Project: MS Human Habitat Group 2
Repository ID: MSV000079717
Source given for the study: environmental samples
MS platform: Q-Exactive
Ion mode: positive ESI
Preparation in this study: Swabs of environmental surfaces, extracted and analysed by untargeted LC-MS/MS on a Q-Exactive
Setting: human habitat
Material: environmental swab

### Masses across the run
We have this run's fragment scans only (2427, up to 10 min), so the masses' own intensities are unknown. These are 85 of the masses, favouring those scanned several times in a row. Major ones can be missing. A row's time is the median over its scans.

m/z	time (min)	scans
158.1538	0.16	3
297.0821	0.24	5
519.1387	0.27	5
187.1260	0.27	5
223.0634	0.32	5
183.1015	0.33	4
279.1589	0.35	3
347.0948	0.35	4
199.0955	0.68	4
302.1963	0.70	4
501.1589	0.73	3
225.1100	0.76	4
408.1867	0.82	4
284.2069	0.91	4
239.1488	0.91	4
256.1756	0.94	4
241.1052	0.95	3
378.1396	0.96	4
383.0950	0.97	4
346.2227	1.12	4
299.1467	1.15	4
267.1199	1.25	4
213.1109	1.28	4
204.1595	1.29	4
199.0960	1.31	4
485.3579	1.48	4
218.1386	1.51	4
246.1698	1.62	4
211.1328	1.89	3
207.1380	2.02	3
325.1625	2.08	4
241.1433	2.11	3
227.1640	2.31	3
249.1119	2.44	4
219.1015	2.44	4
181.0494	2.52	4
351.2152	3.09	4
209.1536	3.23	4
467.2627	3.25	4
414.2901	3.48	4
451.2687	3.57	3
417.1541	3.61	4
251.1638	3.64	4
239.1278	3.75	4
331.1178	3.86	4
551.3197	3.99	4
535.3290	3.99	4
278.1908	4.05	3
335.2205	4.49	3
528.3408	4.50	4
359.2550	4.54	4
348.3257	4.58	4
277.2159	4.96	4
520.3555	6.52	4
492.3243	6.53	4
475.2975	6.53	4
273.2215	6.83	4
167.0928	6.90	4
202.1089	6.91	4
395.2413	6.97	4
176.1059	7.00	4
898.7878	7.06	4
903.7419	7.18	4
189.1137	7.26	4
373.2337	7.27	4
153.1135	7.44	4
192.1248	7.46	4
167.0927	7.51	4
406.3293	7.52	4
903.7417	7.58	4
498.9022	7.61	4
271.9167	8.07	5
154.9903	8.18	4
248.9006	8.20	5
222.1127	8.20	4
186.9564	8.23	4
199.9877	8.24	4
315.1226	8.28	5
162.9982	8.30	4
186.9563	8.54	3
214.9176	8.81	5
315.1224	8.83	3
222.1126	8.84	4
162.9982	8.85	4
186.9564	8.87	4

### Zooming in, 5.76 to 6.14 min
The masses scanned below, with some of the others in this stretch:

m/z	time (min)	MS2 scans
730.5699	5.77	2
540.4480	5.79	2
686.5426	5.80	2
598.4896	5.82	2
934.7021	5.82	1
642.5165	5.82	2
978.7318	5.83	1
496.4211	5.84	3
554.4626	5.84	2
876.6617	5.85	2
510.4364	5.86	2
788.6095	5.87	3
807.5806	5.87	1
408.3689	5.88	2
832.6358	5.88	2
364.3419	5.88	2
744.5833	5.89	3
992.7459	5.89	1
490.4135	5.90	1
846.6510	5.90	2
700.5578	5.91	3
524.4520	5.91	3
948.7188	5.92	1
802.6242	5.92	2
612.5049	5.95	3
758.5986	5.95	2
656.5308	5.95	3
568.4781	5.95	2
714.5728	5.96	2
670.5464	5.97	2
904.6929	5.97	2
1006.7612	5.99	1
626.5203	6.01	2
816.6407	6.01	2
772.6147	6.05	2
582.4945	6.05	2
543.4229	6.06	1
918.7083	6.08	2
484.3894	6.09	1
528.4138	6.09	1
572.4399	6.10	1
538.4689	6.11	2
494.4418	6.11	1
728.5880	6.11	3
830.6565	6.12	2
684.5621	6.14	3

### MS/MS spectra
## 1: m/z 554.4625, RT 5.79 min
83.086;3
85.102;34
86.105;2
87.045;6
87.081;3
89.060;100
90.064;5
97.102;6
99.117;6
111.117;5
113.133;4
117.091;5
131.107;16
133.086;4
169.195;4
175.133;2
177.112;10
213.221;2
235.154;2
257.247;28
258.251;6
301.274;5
Ion C29H64NO8+, likely [M+NH4]+ of C29H60O8; structure open.
Assigned peaks:
  m/z 85.102 C6H13+
  m/z 87.045 C4H7O2+
  m/z 97.102 C7H13+
  m/z 99.117 C7H15+
  m/z 111.117 C8H15+
  m/z 117.091 C6H13O2+
  m/z 131.107 C7H15O2+
  m/z 257.247 C16H33O2+
  m/z 301.274 C18H37O3+

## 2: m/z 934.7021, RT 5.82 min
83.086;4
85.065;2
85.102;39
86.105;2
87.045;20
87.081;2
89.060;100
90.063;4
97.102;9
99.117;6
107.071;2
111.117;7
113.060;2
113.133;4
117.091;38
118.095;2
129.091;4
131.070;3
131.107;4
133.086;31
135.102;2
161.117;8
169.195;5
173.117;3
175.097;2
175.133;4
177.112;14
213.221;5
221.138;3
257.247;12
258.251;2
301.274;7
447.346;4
Ion C47H100NO16+, likely [M+NH4]+ of C47H96O16; structure open.
Assigned peaks:
  m/z 83.086 C6H11+
  m/z 85.102 C6H13+
  m/z 87.045 C4H7O2+
  m/z 89.060 C4H9O2+
  m/z 97.102 C7H13+
  m/z 99.117 C7H15+
  m/z 111.117 C8H15+
  m/z 117.091 C6H13O2+
  m/z 129.091 C7H13O2+
  m/z 133.086 C6H13O3+
  m/z 161.117 C8H17O3+
  m/z 169.195 C12H25+
  m/z 177.112 C8H17O4+
  m/z 213.221 C14H29O+
  m/z 257.247 C16H33O2+
  m/z 301.274 C18H37O3+
  m/z 447.346 C28H47O4+

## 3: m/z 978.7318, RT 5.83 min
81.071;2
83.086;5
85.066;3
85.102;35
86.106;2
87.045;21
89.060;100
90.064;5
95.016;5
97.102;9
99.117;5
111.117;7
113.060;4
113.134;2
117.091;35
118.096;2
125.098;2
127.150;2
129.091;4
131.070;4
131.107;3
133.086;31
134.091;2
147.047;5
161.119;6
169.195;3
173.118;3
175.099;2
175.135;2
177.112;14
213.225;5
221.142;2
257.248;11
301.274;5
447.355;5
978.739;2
Ion C49H104NO17+, likely [M+NH4]+ of C49H100O17; structure open.
Assigned peaks:
  m/z 83.086 C6H11+
  m/z 85.102 C6H13+
  m/z 87.045 C4H7O2+
  m/z 89.060 C4H9O2+
  m/z 97.102 C7H13+
  m/z 99.117 C7H15+
  m/z 111.117 C8H15+
  m/z 117.091 C6H13O2+
  m/z 129.091 C7H13O2+
  m/z 133.086 C6H13O3+
  m/z 177.112 C8H17O4+
  m/z 257.248 C16H33O2+
  m/z 301.274 C18H37O3+
  m/z 978.739 precursor

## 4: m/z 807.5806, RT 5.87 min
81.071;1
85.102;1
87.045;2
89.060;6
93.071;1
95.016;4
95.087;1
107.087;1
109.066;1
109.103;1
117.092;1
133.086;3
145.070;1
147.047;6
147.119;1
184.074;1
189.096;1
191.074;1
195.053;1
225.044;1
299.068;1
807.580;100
Ion formula C41H84NaO13+; adduct and structure open. This ion alone may not settle the call.

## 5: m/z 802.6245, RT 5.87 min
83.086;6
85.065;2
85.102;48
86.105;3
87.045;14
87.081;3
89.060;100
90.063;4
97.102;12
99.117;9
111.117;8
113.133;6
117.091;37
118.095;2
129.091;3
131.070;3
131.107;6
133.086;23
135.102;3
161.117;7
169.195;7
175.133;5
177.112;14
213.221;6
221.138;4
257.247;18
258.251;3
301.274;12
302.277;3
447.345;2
[M+NH4]+ of C41H84O13; a weak lead is CCCCCCCCCCCCCCCCCOCCOCCOCCOCCOCCOCCOCCOCCOCCOCCOCCOCCO or something close to it.
Assigned peaks:
  m/z 83.086 C6H11+
  m/z 85.102 C6H13+
  m/z 87.045 C4H7O2+
  m/z 89.060 C4H9O2+
  m/z 97.102 C7H13+
  m/z 99.117 C7H15+
  m/z 111.117 C8H15+
  m/z 113.133 C8H17+
  m/z 117.091 C6H13O2+
  m/z 131.107 C7H15O2+
  m/z 133.086 C6H13O3+
  m/z 161.117 C8H17O3+
  m/z 169.195 C12H25+
  m/z 175.133 C9H19O3+
  m/z 177.112 C8H17O4+
  m/z 213.221 C14H29O+
  m/z 221.138 C10H21O5+
  m/z 257.247 C16H33O2+
  m/z 301.274 C18H37O3+

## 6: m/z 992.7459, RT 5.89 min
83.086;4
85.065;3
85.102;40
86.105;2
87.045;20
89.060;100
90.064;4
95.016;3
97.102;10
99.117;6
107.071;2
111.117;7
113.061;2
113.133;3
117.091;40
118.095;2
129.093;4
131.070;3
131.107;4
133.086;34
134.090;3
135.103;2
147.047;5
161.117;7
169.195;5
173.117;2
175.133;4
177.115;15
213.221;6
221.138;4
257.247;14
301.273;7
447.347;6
[M+NH4]+ of C50H102O17; a weak lead is CCCCCCCCCCCCCCCCCCOCCOCCOCCOCCOCCOCCOCCOCCOCCOCCOCCOCCOCCOCCOCCOCCO or something close to it.
Assigned peaks:
  m/z 83.086 C6H11+
  m/z 85.102 C6H13+
  m/z 87.045 C4H7O2+
  m/z 89.060 C4H9O2+
  m/z 97.102 C7H13+
  m/z 99.117 C7H15+
  m/z 111.117 C8H15+
  m/z 117.091 C6H13O2+
  m/z 131.107 C7H15O2+
  m/z 133.086 C6H13O3+
  m/z 161.117 C8H17O3+
  m/z 169.195 C12H25+
  m/z 177.115 C11H15NO+•
  m/z 213.221 C14H29O+
  m/z 257.247 C16H33O2+
  m/z 301.273 C18H37O3+
  m/z 447.347 C28H47O4+

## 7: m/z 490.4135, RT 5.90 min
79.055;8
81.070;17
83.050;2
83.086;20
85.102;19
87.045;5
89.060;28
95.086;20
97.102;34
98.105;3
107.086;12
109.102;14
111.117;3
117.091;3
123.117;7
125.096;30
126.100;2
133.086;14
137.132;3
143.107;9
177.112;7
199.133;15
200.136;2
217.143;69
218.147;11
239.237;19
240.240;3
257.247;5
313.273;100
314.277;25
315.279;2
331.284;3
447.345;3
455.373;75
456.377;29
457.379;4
By mass alone: 143.107 C8H15O2+, 133.086 C6H13O3+, 123.117 C9H15+, 109.102 C8H13+, 107.086 C8H11+, 97.102 C7H13+, 95.086 C7H11+, 89.060 C4H9O2+, 85.102 C6H13+, 83.086 C6H11+, 81.070 C6H9+, 79.055 C6H7+.

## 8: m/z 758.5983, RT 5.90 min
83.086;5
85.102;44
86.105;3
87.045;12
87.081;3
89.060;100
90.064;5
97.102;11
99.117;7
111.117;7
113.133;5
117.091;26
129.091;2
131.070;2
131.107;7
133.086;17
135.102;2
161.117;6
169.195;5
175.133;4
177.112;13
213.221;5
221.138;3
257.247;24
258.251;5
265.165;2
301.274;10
[M+NH4]+ of C39H80O12; a weak lead is CCCCCCCCCCCCCCCCCOCCOCCOCCOCCOCCOCCOCCOCCOCCOCCOCCO or something close to it.
Assigned peaks:
  m/z 83.086 C6H11+
  m/z 85.102 C6H13+
  m/z 87.045 C4H7O2+
  m/z 89.060 C4H9O2+
  m/z 97.102 C7H13+
  m/z 99.117 C7H15+
  m/z 111.117 C8H15+
  m/z 113.133 C8H17+
  m/z 117.091 C6H13O2+
  m/z 131.107 C7H15O2+
  m/z 133.086 C6H13O3+
  m/z 161.117 C8H17O3+
  m/z 169.195 C12H25+
  m/z 175.133 C9H19O3+
  m/z 177.112 C8H17O4+
  m/z 213.221 C14H29O+
  m/z 257.247 C16H33O2+
  m/z 301.274 C18H37O3+

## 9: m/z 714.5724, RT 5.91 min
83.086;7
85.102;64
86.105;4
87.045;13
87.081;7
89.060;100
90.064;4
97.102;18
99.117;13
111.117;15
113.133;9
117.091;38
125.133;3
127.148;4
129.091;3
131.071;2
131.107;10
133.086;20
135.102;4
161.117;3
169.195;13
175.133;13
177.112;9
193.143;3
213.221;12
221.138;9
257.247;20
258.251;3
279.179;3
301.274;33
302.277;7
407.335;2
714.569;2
[M+NH4]+ of C37H76O11; a weak lead is CCCCCCCCCCCCCCCCCOCCOCCOCCOCCOCCOCCOCCOCCOCCOCCO or something close to it.
Assigned peaks:
  m/z 83.086 C6H11+
  m/z 85.102 C6H13+
  m/z 87.045 C4H7O2+
  m/z 87.081 C5H11O+
  m/z 97.102 C7H13+
  m/z 99.117 C7H15+
  m/z 111.117 C8H15+
  m/z 113.133 C8H17+
  m/z 117.091 C6H13O2+
  m/z 131.107 C7H15O2+
  m/z 169.195 C12H25+
  m/z 175.133 C9H19O3+
  m/z 213.221 C14H29O+
  m/z 257.247 C16H33O2+
  m/z 301.274 C18H37O3+
  m/z 714.569 precursor

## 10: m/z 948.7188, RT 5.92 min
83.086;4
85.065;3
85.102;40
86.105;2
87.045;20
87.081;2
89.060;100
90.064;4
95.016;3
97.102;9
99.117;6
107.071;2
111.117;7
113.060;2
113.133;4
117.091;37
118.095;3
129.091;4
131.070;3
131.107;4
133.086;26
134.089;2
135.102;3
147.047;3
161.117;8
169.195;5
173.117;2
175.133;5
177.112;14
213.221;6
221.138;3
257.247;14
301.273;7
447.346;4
Ion C48H102NO16+, likely [M+NH4]+ of C48H98O16; structure open.
Assigned peaks:
  m/z 83.086 C6H11+
  m/z 85.102 C6H13+
  m/z 87.045 C4H7O2+
  m/z 89.060 C4H9O2+
  m/z 97.102 C7H13+
  m/z 99.117 C7H15+
  m/z 111.117 C8H15+
  m/z 117.091 C6H13O2+
  m/z 133.086 C6H13O3+
  m/z 161.117 C8H17O3+
  m/z 169.195 C12H25+
  m/z 175.133 C9H19O3+
  m/z 177.112 C8H17O4+
  m/z 213.221 C14H29O+
  m/z 257.247 C16H33O2+
  m/z 301.273 C18H37O3+
  m/z 447.346 C28H47O4+
Structure candidates for C48H98O16 [M+NH4]+, most likely first:
  0.48 CCCCCCCCCCCCCCCCCCOCCOCCOCCOCCOCCOCCOCCOCCOCCOCCOCCOCCOCCOCCOCCO
  0.52 none of these

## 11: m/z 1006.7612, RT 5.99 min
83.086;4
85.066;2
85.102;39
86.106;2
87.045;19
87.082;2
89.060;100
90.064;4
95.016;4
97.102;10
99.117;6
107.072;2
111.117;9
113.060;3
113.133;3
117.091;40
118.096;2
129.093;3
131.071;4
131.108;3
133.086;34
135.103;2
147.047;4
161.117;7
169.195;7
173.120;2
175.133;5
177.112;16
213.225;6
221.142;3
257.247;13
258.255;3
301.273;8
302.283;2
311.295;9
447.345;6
By mass alone: 169.195 C12H25+, 161.117 C8H17O3+, 133.086 C6H13O3+, 117.091 C6H13O2+, 111.117 C8H15+, 99.117 C7H15+, 97.102 C7H13+, 89.060 C4H9O2+, 87.045 C4H7O2+, 85.102 C6H13+.

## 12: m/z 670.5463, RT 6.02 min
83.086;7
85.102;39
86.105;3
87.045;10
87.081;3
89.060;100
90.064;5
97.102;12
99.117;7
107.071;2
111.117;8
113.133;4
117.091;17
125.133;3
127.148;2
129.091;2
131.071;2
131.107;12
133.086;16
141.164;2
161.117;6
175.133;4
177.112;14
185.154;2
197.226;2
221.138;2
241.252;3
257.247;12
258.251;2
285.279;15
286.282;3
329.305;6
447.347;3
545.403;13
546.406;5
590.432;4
[M+NH4]+ of C35H72O10; a weak lead is CCCCCCCCCCCCCCOCC(C)OCC(C)OCC(C)OCCOCCOCCOCCOCCOCCO or something close to it. Class: Organooxygen compounds.
Assigned peaks:
  m/z 83.086 C6H11+
  m/z 85.102 C6H13+
  m/z 87.045 C4H7O2+
  m/z 97.102 C7H13+
  m/z 99.117 C7H15+
  m/z 111.117 C8H15+
  m/z 113.133 C8H17+
  m/z 117.091 C6H13O2+
  m/z 131.107 C7H15O2+
  m/z 161.117 C8H17O3+
  m/z 257.247 C16H33O2+
  m/z 285.279 C18H37O2+
  m/z 329.305 C20H41O3+

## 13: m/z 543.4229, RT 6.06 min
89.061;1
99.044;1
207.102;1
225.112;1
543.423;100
Tentative composition C29H60NaO7+. This scan alone may not settle the call.

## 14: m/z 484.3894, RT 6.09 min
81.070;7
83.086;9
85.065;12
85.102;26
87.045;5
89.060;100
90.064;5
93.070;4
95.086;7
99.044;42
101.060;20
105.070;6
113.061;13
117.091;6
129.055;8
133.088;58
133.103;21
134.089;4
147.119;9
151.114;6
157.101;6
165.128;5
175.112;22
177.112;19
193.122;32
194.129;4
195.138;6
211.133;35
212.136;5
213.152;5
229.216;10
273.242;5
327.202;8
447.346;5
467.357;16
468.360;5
By mass alone: 157.101 C12H13+, 129.055 C6H9O3+, 117.091 C6H13O2+, 105.070 C8H9+, 101.060 C5H9O2+, 99.044 C5H7O2+, 95.086 C7H11+, 89.060 C4H9O2+, 85.102 C6H13+, 85.065 C5H9O+, 83.086 C6H11+, 81.070 C6H9+.

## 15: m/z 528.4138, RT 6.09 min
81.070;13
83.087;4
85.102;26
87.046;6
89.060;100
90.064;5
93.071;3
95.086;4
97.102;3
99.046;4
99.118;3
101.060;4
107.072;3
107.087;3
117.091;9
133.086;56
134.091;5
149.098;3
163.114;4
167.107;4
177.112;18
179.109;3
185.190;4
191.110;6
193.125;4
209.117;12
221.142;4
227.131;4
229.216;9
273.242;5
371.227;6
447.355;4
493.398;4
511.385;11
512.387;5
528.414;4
By mass alone: 133.086 C6H13O3+, 117.091 C6H13O2+, 89.060 C4H9O2+, 85.102 C6H13+, 81.070 C6H9+.

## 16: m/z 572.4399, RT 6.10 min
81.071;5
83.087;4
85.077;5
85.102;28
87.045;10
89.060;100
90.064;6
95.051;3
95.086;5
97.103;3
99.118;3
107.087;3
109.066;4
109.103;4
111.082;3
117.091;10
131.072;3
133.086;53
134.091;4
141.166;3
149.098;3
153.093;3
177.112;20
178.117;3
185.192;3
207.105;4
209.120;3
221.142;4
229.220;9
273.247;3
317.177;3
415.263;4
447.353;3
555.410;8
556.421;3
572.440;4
By mass alone: 133.086 C6H13O3+, 117.091 C6H13O2+, 95.086 C7H11+, 89.060 C4H9O2+, 87.045 C4H7O2+, 85.102 C6H13+, 85.077 C4H9N2+.

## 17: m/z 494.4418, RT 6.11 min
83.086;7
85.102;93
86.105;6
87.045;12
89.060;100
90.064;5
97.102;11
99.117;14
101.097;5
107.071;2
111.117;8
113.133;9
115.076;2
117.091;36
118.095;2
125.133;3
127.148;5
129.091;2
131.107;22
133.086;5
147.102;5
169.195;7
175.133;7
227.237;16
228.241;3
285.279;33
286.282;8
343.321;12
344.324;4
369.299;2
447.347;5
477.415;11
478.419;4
[M+NH4]+ of C27H56O6; a weak lead is CCCCCCCCCCCCCCOCC(C)OCC(C)OCC(C)OCCOCCO or something close to it.
Assigned peaks:
  m/z 83.086 C6H11+
  m/z 85.102 C6H13+
  m/z 87.045 C4H7O2+
  m/z 97.102 C7H13+
  m/z 99.117 C7H15+
  m/z 101.097 C6H13O+
  m/z 111.117 C8H15+
  m/z 113.133 C8H17+
  m/z 117.091 C6H13O2+
  m/z 127.148 C9H19+
  m/z 131.107 C7H15O2+
  m/z 147.102 C7H15O3+
  m/z 169.195 C12H25+
  m/z 175.133 C9H19O3+
  m/z 227.237 C15H31O+
  m/z 477.415 C27H57O6+ (NH3 lost)
Structure candidates for C27H56O6 [M+NH4]+, most likely first:
  0.25 CCCCCCCCCCCCCCOCC(C)OCC(C)OCC(C)OCCOCCO
  0.04 CCCCCCCCCCCCCCOCCOCCOCC(C)OCCOCCOCC (in silico)
  0.71 none of these

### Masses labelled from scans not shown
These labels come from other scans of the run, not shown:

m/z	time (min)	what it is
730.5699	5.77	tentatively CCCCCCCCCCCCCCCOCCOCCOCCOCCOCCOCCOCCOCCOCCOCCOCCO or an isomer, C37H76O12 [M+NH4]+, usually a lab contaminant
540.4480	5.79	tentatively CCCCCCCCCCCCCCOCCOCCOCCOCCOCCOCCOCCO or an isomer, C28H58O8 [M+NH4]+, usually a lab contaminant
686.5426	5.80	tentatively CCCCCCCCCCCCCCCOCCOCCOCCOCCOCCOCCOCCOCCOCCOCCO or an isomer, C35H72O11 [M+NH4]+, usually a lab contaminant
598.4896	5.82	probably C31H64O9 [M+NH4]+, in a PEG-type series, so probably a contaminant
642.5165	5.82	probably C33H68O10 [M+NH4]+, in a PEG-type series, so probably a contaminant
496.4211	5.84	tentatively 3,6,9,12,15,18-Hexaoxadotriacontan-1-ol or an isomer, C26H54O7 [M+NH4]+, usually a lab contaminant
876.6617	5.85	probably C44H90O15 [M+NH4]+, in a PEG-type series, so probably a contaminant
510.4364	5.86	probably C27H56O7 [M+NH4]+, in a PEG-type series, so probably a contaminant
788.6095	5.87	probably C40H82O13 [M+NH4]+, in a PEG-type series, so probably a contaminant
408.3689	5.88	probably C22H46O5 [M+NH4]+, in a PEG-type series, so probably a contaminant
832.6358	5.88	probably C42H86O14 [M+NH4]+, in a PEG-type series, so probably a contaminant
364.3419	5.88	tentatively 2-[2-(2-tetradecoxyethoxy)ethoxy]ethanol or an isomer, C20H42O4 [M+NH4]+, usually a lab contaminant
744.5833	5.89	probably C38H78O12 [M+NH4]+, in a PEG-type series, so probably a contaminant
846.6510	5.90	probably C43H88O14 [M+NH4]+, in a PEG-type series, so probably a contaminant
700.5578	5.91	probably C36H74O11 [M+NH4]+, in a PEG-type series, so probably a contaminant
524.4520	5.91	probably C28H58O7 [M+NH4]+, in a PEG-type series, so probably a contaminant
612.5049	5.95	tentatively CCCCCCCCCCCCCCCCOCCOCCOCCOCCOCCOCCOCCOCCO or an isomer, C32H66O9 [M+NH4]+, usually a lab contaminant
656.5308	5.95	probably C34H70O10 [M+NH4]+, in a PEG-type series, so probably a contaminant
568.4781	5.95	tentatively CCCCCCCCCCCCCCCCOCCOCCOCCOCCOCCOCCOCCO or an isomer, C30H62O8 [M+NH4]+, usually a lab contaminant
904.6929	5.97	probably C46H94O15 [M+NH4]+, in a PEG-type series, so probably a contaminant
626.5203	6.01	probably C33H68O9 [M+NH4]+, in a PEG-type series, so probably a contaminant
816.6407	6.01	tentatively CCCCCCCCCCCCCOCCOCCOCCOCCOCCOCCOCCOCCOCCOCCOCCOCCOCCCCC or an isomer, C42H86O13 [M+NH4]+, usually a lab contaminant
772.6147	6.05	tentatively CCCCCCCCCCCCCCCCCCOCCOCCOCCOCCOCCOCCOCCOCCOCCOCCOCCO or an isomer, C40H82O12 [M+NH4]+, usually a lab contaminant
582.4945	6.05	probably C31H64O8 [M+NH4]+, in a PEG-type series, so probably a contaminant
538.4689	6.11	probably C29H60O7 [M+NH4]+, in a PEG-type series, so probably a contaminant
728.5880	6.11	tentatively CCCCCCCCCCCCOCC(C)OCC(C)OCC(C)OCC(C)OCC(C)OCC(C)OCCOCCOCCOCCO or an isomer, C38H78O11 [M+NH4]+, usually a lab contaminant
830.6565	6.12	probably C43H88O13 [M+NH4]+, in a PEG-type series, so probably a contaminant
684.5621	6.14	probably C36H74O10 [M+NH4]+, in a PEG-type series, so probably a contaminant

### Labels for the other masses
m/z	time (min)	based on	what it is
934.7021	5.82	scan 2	probably C47H96O16 [M+NH4]+, in a PEG-type series, so probably a contaminant
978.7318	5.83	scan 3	probably C49H100O17 [M+NH4]+, in a PEG-type series, so probably a contaminant
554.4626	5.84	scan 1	probably C29H60O8 [M+NH4]+, in a PEG-type series, so probably a contaminant
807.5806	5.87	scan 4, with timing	probably [M+Na]+ of the molecule that gives 802.6242 (C41H84O13), usually a lab contaminant
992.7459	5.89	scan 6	tentatively CCCCCCCCCCCCCCCCCCOCCOCCOCCOCCOCCOCCOCCOCCOCCOCCOCCOCCOCCOCCOCCOCCO or an isomer, C50H102O17 [M+NH4]+, usually a lab contaminant
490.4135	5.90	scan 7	unknown
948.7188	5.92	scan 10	probably C48H98O16 [M+NH4]+, in a PEG-type series, so probably a contaminant
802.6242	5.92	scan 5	tentatively CCCCCCCCCCCCCCCCCOCCOCCOCCOCCOCCOCCOCCOCCOCCOCCOCCOCCO or an isomer, C41H84O13 [M+NH4]+, usually a lab contaminant
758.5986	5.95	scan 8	tentatively CCCCCCCCCCCCCCCCCOCCOCCOCCOCCOCCOCCOCCOCCOCCOCCOCCO or an isomer, C39H80O12 [M+NH4]+, usually a lab contaminant
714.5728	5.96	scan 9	tentatively CCCCCCCCCCCCCCCCCOCCOCCOCCOCCOCCOCCOCCOCCOCCOCCO or an isomer, C37H76O11 [M+NH4]+, usually a lab contaminant
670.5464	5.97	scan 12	tentatively CCCCCCCCCCCCCCOCC(C)OCC(C)OCC(C)OCCOCCOCCOCCOCCOCCO or an isomer, C35H72O10 [M+NH4]+, usually a lab contaminant
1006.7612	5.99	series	probably an ethoxylated polymer, in a series 44.026 Da apart in neutral mass
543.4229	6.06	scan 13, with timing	probably [M+Na]+ of the molecule that gives 538.4689 (C29H60O7), in a PEG-type series, so probably a contaminant
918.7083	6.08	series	probably an ethoxylated polymer, in a series 44.026 Da apart in neutral mass
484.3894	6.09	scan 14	unknown
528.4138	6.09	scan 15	unknown
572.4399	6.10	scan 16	unknown
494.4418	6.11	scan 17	tentatively CCCCCCCCCCCCCCOCC(C)OCC(C)OCC(C)OCCOCCO or an isomer, C27H56O6 [M+NH4]+, usually a lab contaminant

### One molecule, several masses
- At 5.92 min, 2 masses probably come from one molecule, tentatively CCCCCCCCCCCCCCCCCOCCOCCOCCOCCOCCOCCOCCOCCOCCOCCOCCOCCO or an isomer (C41H84O13), usually a lab contaminant: 802.6242 [M+NH4]+ and 807.5806 [M+Na]+.
- At 6.11 min, 2 masses probably come from one molecule, C29H60O7, in a PEG-type series, so probably a contaminant: 538.4689 [M+NH4]+ and 543.4229 [M+Na]+.